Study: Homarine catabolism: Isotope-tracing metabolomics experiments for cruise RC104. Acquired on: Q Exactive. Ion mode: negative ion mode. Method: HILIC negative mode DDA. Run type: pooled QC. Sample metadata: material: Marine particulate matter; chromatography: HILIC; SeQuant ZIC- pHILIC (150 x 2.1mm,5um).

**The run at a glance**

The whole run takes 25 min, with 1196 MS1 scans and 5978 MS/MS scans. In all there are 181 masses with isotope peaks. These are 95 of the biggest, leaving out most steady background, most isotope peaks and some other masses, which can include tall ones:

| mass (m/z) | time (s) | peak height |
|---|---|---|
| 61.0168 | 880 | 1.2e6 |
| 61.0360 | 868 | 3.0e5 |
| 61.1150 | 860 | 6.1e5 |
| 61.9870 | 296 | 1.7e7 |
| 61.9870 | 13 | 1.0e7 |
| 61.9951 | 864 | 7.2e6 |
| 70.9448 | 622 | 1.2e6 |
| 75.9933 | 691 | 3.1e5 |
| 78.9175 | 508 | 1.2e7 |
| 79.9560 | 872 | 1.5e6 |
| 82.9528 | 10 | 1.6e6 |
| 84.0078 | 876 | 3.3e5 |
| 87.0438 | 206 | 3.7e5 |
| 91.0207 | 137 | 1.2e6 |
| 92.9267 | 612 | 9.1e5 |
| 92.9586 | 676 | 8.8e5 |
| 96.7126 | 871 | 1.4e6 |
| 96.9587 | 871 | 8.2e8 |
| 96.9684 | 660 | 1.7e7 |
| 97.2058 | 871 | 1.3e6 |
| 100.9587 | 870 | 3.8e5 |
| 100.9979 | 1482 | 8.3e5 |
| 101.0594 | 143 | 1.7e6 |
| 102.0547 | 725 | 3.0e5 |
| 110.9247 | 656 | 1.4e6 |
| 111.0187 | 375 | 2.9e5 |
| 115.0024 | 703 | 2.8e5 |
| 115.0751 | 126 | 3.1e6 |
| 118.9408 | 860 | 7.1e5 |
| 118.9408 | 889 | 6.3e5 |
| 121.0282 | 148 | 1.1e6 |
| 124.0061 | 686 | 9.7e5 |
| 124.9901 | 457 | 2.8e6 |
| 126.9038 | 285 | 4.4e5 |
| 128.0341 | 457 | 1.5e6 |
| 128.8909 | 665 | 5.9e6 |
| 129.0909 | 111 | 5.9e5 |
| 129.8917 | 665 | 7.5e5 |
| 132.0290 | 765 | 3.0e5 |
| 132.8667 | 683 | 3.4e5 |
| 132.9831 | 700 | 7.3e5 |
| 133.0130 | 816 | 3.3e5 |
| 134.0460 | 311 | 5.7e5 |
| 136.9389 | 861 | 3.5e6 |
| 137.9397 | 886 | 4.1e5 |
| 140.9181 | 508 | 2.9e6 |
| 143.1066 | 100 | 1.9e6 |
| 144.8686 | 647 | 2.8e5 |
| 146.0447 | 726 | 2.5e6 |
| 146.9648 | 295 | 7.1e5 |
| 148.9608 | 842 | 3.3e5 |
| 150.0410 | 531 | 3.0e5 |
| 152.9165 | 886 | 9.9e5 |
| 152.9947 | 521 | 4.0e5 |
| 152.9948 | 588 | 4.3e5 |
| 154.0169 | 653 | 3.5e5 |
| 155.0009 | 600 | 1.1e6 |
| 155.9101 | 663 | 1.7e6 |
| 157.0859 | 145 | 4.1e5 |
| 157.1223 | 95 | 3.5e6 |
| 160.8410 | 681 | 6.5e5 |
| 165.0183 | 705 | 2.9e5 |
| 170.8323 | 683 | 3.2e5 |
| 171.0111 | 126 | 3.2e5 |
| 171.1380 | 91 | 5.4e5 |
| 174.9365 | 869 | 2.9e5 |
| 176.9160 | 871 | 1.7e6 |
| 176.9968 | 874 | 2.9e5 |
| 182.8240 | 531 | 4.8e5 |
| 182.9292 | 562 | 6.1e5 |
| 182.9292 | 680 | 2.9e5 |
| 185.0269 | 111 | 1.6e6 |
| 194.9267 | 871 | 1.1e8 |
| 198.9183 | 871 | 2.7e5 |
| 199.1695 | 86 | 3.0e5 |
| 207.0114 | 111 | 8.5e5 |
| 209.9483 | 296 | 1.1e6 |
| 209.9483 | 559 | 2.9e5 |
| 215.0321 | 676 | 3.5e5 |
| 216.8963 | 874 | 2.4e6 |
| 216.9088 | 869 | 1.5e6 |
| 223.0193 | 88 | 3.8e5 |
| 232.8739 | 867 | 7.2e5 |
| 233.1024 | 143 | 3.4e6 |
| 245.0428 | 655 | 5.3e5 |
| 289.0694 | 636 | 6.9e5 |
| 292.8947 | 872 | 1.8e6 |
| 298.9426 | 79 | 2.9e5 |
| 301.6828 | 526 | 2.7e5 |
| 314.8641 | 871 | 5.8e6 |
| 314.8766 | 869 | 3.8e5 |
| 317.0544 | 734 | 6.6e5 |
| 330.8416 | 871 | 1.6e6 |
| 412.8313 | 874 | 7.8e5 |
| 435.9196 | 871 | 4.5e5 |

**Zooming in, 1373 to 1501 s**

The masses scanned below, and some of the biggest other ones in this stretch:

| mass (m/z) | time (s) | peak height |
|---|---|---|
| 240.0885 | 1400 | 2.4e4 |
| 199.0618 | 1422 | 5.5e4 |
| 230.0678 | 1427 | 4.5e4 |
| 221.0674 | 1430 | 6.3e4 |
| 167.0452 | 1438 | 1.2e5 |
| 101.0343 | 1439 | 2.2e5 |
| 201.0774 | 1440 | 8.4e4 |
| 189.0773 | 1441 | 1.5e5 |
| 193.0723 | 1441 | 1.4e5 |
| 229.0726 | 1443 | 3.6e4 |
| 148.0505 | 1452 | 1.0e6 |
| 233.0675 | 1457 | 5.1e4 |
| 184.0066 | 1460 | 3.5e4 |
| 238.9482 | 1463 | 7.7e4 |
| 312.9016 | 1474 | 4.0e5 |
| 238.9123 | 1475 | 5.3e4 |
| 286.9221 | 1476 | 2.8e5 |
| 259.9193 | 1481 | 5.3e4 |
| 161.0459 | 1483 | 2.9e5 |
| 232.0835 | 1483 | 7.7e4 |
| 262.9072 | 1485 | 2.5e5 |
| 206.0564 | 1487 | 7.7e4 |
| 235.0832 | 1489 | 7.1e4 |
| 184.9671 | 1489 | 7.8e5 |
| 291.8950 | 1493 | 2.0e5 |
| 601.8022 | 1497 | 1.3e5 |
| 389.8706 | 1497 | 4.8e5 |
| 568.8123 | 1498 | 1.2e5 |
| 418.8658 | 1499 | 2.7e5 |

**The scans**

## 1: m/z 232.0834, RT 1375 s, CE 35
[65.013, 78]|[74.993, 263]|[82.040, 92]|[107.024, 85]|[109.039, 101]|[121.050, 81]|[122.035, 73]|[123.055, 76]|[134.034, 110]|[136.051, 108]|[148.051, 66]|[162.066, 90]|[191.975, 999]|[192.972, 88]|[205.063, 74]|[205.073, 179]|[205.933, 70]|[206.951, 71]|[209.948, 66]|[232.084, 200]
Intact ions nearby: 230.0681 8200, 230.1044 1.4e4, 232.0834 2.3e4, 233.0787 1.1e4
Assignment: Composition C10H10N5O2-; not identified further. This ion alone may not settle the call. Some main peaks are unassigned, so the spectrum may be mixed.

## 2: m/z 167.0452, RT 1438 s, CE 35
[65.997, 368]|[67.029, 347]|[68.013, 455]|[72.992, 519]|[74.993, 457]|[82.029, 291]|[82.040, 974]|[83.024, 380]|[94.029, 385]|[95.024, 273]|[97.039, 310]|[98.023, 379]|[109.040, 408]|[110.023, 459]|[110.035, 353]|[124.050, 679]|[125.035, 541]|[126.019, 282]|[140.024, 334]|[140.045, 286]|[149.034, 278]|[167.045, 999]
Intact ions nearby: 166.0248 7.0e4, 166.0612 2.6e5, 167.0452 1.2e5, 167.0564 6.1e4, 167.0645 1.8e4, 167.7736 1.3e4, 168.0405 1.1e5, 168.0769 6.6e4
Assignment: Mass differences fit H2O to 149.034, C2H2O to 125.035.

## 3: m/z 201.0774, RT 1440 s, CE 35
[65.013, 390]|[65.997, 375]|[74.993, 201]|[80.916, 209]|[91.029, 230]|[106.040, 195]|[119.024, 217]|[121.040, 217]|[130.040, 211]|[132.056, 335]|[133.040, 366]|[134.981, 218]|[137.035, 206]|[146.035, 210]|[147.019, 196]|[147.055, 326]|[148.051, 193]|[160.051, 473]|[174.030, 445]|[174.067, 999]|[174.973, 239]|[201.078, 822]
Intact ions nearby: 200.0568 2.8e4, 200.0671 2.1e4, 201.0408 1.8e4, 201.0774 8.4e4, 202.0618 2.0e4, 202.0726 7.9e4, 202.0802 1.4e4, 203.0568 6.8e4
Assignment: Mass differences fit HCN to 174.067.

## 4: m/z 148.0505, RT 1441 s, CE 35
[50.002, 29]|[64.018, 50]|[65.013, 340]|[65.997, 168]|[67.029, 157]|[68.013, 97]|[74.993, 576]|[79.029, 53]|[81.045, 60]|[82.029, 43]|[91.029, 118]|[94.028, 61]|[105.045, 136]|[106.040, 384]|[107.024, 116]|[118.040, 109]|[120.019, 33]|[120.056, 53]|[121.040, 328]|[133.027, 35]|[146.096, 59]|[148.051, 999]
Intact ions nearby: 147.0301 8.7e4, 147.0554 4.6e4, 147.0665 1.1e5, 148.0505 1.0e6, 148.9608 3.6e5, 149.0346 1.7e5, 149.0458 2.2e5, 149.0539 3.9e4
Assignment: Tentative composition C7H6N3O-. The call may need more than this one scan.

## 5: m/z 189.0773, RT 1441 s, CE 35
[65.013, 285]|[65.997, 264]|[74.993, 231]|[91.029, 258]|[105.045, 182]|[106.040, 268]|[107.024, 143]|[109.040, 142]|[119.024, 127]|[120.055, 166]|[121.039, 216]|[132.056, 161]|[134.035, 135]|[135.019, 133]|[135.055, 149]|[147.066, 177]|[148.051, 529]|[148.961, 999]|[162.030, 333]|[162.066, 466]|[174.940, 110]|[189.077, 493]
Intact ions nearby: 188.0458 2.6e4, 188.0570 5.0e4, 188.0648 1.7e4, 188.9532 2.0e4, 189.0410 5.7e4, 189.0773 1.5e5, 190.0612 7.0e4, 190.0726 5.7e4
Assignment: Tentative composition C9H9N4O-. This ion alone may not settle the call.

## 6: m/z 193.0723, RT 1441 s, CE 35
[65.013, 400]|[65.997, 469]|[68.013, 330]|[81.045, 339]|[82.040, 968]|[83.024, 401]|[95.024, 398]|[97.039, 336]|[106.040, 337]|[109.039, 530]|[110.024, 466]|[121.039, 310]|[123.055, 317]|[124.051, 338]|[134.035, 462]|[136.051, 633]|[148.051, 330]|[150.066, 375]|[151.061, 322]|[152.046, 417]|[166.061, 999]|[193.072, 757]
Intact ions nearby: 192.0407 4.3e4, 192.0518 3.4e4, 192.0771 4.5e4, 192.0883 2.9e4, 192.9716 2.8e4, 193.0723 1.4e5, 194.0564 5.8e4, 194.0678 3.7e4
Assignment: Tentative composition C7H13O6-. This ion alone may not settle the call.

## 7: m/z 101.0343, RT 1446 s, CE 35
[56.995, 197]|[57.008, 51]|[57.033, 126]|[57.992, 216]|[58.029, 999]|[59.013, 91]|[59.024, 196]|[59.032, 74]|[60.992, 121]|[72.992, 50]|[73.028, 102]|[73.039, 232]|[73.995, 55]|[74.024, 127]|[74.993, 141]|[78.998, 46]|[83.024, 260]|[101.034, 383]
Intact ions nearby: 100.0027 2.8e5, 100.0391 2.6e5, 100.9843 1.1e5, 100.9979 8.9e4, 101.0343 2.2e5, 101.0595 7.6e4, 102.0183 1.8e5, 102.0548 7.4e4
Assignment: Mass differences fit HNCO to 58.029. The spectrum may be mixed.

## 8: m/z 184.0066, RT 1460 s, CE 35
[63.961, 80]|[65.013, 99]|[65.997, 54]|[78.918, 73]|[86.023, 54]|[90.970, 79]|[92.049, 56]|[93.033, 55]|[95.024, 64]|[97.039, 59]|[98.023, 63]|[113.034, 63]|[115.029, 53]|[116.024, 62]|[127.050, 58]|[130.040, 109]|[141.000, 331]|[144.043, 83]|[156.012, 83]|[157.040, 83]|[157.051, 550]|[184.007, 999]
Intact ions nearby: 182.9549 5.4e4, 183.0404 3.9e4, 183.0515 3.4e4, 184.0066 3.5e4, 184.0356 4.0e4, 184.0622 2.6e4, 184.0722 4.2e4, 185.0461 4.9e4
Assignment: Mass differences fit HNCO to 141.000. The spectrum may be mixed.

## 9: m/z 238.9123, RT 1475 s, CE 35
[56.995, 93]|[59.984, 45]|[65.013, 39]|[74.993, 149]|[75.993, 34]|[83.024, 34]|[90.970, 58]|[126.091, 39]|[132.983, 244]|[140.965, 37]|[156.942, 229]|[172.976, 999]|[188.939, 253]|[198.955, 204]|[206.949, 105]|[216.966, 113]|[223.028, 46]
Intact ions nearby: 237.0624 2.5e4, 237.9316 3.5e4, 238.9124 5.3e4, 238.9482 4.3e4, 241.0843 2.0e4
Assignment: Likely inorganic or metal-containing ion. Estimated probability 0.80.

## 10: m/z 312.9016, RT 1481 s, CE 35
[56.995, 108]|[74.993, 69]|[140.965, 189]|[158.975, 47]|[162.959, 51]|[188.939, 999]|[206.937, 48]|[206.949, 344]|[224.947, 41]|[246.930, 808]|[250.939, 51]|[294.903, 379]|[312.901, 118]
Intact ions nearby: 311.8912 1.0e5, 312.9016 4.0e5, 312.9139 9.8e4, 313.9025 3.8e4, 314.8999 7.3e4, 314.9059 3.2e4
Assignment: Likely inorganic or metal-containing ion. Estimated probability 0.80.

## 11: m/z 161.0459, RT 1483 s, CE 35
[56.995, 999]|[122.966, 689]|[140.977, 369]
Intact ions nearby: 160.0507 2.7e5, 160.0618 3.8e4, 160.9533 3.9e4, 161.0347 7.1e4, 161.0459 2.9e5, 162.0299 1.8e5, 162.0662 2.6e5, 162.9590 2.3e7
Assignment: Tentative composition C6H9O5-. This ion alone may not settle the call. Some main peaks are unassigned, so the spectrum may be mixed.

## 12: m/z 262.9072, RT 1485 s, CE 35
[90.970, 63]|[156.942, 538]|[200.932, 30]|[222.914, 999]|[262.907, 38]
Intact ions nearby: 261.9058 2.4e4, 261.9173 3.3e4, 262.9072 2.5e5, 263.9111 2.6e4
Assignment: Likely inorganic or metal-containing ion. Estimated probability 0.80.

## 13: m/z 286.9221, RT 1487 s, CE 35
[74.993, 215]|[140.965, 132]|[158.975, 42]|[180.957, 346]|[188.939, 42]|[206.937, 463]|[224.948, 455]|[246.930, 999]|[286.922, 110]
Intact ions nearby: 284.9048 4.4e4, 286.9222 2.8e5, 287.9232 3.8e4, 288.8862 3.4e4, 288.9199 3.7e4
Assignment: Likely inorganic or metal-containing ion. Estimated probability 0.80.

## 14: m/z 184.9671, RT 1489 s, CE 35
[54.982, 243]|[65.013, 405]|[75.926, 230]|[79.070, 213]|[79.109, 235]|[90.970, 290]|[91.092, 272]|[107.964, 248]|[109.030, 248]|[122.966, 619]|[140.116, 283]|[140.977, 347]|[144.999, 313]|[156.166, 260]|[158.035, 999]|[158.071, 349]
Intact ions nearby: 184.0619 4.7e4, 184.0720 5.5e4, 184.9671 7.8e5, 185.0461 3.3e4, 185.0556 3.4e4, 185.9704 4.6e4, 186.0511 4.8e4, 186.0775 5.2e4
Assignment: Mass differences fit CO2 to 140.977.

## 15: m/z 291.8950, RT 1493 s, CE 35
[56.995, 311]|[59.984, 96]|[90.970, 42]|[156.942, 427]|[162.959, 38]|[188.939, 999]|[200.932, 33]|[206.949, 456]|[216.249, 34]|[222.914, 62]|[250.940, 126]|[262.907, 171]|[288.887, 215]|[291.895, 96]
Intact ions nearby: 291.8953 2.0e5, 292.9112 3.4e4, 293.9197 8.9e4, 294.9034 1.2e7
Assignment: Likely inorganic or metal-containing ion. Estimated probability 0.80.

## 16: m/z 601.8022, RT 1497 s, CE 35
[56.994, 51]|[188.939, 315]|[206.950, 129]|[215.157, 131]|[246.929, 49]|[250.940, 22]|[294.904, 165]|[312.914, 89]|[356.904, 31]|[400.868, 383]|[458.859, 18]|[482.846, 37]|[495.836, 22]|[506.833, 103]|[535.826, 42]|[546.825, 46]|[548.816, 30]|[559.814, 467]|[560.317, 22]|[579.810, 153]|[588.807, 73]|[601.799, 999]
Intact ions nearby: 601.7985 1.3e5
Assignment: Likely inorganic or metal-containing ion. Estimated probability 0.80.

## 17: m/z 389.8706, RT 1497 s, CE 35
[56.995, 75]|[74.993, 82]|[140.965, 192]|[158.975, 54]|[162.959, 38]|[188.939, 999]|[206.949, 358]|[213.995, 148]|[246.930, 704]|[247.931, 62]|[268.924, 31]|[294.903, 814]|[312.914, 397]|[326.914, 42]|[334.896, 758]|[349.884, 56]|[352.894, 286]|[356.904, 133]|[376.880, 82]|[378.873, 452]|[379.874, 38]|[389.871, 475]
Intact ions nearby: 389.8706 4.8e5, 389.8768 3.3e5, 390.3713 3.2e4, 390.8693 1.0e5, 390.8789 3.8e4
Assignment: Likely inorganic or metal-containing ion. Estimated probability 0.80.

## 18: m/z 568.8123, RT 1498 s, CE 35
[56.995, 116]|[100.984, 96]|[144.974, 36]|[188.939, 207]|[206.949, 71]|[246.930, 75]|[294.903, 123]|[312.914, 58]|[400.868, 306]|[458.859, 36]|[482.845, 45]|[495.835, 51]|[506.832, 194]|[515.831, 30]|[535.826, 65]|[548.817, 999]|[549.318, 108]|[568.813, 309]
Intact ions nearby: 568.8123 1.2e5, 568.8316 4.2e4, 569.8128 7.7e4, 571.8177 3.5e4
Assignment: Likely inorganic or metal-containing ion. Estimated probability 0.80.

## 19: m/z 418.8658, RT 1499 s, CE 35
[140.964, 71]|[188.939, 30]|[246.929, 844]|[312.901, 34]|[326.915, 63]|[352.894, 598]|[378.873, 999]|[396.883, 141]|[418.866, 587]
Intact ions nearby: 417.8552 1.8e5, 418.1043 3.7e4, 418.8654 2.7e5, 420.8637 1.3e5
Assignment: Likely inorganic or metal-containing ion. Estimated probability 0.80.

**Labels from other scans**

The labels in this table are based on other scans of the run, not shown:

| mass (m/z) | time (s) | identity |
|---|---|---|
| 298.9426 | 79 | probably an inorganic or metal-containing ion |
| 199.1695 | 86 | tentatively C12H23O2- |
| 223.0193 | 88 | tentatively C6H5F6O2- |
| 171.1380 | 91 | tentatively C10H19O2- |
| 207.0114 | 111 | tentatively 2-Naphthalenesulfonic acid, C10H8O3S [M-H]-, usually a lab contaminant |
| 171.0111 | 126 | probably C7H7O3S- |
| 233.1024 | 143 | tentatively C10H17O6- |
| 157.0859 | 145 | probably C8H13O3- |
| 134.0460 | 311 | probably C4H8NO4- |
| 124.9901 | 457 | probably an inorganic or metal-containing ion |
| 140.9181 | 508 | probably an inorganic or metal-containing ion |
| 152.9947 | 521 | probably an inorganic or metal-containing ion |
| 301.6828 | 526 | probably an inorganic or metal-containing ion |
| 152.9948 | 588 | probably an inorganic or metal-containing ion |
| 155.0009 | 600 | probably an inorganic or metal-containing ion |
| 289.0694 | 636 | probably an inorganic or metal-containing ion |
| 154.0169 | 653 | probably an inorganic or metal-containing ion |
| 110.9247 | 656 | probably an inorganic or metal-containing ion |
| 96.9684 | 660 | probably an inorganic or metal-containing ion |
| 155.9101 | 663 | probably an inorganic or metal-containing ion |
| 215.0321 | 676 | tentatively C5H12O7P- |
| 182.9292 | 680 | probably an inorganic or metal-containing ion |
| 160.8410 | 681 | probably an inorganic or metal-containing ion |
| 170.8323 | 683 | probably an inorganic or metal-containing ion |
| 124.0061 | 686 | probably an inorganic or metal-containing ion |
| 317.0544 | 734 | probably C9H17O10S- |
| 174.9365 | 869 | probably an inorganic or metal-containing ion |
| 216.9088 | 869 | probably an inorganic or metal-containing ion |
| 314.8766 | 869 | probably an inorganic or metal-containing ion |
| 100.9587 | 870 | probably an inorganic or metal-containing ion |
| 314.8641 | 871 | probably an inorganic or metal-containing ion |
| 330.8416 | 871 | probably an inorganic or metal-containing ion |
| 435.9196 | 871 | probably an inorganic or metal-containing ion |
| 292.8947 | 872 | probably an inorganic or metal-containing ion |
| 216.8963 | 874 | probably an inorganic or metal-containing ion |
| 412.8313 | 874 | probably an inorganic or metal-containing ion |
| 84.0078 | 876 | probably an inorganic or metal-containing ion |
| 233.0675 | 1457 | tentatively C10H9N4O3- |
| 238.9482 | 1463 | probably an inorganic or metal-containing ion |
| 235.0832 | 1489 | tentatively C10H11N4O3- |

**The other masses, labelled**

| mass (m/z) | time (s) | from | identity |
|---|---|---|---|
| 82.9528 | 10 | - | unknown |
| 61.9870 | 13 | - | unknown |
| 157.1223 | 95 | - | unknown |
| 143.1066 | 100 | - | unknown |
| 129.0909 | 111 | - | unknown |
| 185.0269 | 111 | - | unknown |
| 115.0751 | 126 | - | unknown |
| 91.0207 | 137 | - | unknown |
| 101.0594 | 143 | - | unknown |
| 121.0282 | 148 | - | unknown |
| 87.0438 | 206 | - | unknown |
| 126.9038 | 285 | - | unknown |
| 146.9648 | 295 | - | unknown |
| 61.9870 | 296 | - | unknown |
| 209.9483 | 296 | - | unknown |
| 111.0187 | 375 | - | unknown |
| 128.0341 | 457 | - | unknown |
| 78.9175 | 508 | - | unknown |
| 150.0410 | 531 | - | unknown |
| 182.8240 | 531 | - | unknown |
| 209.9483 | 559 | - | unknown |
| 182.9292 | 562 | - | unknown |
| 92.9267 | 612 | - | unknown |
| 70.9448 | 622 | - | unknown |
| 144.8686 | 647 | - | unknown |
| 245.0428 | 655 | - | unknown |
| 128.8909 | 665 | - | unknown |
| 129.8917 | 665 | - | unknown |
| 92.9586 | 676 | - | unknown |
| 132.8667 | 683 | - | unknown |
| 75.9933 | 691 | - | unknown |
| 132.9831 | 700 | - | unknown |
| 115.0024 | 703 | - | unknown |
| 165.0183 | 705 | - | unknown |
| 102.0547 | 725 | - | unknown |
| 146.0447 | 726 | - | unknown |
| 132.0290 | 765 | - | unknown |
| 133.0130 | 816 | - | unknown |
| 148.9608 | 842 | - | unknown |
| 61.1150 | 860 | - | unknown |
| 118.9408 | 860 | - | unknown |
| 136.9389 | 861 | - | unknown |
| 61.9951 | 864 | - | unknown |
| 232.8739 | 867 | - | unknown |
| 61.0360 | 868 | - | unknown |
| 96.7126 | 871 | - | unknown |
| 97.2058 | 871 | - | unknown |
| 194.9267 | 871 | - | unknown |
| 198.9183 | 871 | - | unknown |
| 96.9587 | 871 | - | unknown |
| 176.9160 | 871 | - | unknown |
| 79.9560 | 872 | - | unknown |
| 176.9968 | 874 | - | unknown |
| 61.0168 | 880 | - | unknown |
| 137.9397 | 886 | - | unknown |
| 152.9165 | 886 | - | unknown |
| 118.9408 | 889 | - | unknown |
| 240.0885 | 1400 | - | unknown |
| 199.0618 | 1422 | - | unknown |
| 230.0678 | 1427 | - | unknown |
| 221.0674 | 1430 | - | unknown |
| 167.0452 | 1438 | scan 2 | unknown |
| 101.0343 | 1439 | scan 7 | unknown |
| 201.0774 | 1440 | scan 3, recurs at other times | unknown (perhaps background, or a peak's tail) |
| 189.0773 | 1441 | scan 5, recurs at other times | tentatively C9H9N4O- (perhaps background, or a peak's tail) |
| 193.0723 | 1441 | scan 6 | tentatively C7H13O6- |
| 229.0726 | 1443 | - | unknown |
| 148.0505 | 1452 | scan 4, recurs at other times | tentatively C7H6N3O- (perhaps background, or a peak's tail) |
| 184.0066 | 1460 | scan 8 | unknown |
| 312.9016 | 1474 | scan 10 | probably an inorganic or metal-containing ion |
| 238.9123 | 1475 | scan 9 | probably an inorganic or metal-containing ion |
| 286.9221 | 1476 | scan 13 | probably an inorganic or metal-containing ion |
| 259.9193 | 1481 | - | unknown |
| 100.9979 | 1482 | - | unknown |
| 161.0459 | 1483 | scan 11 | tentatively C6H9O5- (the spectrum may be mixed) |
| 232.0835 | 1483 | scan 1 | probably C10H10N5O2- (the spectrum may be mixed) |
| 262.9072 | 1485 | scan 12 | probably an inorganic or metal-containing ion |
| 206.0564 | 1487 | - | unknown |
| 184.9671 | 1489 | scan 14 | unknown |
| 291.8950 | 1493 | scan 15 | probably an inorganic or metal-containing ion |
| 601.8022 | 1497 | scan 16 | probably an inorganic or metal-containing ion |
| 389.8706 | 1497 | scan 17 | probably an inorganic or metal-containing ion |
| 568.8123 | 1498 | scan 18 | probably an inorganic or metal-containing ion |
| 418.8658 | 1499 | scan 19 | probably an inorganic or metal-containing ion |